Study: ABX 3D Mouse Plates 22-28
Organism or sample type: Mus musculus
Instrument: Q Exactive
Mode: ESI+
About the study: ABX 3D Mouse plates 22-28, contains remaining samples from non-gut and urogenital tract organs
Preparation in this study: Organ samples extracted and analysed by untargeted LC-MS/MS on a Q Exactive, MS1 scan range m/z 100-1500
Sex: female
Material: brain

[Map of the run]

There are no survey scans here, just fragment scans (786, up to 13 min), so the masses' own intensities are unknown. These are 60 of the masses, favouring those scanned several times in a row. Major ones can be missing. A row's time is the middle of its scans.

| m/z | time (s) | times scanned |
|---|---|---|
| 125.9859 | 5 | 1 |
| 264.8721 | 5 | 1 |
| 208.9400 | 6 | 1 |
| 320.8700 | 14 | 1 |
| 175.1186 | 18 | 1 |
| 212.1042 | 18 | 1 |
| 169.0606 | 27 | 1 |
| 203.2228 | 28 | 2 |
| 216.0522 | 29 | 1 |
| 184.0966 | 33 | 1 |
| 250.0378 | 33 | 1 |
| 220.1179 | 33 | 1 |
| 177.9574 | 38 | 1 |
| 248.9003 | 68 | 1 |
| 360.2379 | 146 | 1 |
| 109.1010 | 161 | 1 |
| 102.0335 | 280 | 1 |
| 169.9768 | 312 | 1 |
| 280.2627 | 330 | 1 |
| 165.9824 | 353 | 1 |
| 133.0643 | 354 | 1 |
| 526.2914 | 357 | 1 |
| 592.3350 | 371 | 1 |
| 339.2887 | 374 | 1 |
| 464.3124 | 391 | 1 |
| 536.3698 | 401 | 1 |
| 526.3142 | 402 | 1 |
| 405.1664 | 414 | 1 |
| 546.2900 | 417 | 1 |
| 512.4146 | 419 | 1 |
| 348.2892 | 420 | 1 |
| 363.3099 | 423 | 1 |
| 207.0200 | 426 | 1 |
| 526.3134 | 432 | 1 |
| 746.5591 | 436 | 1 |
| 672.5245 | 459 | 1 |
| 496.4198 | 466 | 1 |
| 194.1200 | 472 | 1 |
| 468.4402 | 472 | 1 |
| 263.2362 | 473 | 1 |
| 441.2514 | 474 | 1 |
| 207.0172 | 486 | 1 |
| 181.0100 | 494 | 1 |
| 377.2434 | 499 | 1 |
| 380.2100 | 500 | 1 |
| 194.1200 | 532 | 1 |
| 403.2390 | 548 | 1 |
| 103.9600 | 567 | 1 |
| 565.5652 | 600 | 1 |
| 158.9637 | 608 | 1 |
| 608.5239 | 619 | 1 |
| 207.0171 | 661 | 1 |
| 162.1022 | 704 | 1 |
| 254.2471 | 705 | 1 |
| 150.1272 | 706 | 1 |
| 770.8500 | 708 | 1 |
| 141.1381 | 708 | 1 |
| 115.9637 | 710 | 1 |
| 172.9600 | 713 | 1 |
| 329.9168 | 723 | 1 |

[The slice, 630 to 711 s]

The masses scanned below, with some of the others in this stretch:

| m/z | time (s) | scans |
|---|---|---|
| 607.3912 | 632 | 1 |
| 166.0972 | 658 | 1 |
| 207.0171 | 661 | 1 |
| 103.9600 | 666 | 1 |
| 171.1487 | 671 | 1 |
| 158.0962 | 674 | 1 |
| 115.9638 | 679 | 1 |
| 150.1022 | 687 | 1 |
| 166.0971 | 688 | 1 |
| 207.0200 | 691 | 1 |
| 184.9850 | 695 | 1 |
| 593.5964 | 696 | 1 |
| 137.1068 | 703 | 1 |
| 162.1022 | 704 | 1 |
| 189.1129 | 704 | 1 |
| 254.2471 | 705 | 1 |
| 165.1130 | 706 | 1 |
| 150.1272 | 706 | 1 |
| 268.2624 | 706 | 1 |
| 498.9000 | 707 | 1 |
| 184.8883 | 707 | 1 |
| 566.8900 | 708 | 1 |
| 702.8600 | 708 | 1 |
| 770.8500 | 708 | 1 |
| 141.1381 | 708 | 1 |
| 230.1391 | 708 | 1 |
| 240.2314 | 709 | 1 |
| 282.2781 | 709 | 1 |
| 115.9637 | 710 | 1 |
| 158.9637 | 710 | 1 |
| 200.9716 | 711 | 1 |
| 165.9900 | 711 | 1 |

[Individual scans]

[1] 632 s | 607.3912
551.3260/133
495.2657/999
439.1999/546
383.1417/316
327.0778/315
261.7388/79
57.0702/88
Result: Ion C38H56O4P+, likely [M+H]+ of C38H55O4P; structure open. Confidence 0.97. Likely class: Organic phosphoric acids and derivatives.
Ranked candidates for C38H55O4P [M+H]+: 0.15 CC(C)(C)c1ccc(OP(=O)(Oc2ccc(C(C)(C)C)cc2C(C)(C)C)Oc2ccc(C(C)(C)C)cc2C(C)(C)C)cc1 (in silico) | 0.14 (2-tert-butylphenyl) bis(2,4-ditert-butylphenyl) phosphate, CC(C)(C)c1ccc(OP(=O)(Oc2ccccc2C(C)(C)C)Oc2ccc(C(C)(C)C)cc2C(C)(C)C)c(C(C)(C)C)c1 | 0.71 none of these

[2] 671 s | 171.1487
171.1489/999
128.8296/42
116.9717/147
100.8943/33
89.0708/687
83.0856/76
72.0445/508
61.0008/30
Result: Ion C9H19N2O+, likely [M+H]+ of C9H18N2O; structure open. Confidence 0.92.
Ranked candidates for C9H18N2O [M+H]+: 0.42 3-Cyclohexyl-1,1-dimethylurea, CN(C)C(=O)NC1CCCCC1 | 0.58 none of these

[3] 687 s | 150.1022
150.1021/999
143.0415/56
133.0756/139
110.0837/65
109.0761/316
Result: Composition C8H12N3+; not identified further. Confidence 1.00.

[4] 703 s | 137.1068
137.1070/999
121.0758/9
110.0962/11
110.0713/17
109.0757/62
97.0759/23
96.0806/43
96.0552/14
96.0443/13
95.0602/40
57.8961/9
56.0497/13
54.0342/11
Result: Composition C8H13N2+; not identified further. Confidence 1.00.

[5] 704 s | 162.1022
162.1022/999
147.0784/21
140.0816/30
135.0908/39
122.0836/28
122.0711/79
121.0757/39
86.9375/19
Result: Composition C9H12N3+; not identified further. Confidence 1.00.

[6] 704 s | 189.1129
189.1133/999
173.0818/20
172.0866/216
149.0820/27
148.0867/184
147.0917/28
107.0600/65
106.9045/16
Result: Composition C10H13N4+; not identified further. Confidence 1.00.

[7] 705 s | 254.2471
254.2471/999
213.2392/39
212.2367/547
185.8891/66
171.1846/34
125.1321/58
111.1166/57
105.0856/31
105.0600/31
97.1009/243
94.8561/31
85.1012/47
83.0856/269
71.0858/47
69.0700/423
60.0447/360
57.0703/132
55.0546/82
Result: Composition C16H32NO+; not identified further. Confidence 1.00.

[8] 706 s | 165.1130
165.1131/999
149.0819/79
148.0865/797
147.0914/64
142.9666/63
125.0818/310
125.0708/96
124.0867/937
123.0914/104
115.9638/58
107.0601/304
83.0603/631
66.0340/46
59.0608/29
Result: Composition C8H13N4+; not identified further. Confidence 1.00.

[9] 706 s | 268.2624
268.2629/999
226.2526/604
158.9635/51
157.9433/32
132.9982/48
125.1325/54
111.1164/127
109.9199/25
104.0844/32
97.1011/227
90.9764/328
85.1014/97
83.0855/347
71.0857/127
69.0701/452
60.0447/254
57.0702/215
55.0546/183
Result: Best ion formula, uncertain: C17H34NO+. Confidence 0.88.

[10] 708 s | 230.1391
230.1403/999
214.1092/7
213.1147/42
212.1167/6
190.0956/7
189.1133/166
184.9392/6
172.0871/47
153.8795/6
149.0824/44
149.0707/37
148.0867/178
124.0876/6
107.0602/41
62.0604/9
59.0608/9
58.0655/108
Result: Composition C12H16N5+; not identified further. Confidence 1.00.

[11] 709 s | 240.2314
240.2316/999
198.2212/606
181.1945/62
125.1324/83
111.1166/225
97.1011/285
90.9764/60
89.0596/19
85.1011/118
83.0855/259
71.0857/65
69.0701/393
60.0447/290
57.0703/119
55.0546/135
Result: Composition C15H30NO+; not identified further. Confidence 1.00.

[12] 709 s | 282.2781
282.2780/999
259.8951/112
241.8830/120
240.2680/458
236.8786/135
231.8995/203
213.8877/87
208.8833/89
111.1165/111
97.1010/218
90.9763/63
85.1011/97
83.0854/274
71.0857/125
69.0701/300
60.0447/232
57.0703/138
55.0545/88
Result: Composition C18H36NO+; not identified further. Confidence 1.00.
Ranked candidates: 0.44 N-[(E)-hexadec-2-enyl]acetamide, CCCCCCCCCCCCCC=CCNC(C)=O as [M+H]+ | 0.08 N-[(2S,3R)-3-hydroxyhexadecan-2-yl]acetamide, CCCCCCCCCCCCCC(O)C(C)NC(C)=O as [M+H-H2O]+ | 0.48 none of these

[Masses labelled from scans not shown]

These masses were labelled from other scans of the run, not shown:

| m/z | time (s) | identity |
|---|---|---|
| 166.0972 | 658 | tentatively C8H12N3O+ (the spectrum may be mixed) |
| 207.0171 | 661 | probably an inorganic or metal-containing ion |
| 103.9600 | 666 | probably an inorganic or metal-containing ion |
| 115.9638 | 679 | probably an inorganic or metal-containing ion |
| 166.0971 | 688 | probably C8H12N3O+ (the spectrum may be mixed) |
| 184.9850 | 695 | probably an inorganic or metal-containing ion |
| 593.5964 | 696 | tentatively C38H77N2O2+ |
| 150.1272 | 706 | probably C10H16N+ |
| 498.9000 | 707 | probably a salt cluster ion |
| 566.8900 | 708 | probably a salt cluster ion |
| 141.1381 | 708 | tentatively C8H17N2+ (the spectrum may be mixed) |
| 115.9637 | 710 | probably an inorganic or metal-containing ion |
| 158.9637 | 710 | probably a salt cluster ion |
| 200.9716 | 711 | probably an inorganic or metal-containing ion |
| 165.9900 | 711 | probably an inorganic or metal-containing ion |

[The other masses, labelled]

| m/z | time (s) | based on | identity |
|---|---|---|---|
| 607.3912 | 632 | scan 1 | probably C38H55O4P [M+H]+ |
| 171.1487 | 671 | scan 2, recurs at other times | probably C9H18N2O [M+H]+ (perhaps background, or a peak's tail) |
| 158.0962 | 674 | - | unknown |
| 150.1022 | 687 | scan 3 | C8H12N3+ |
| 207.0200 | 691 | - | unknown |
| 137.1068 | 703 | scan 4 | C8H13N2+ |
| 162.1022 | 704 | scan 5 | C9H12N3+ |
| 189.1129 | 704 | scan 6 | C10H13N4+ |
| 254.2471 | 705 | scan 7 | C16H32NO+ |
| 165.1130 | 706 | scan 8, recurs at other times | C8H13N4+ (perhaps background, or a peak's tail) |
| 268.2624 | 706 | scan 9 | tentatively C17H34NO+ |
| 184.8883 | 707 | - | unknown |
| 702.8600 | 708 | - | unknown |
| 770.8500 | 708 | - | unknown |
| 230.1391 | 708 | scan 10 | C12H16N5+ |
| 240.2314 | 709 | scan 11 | C15H30NO+ |
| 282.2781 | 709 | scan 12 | C18H36NO+ |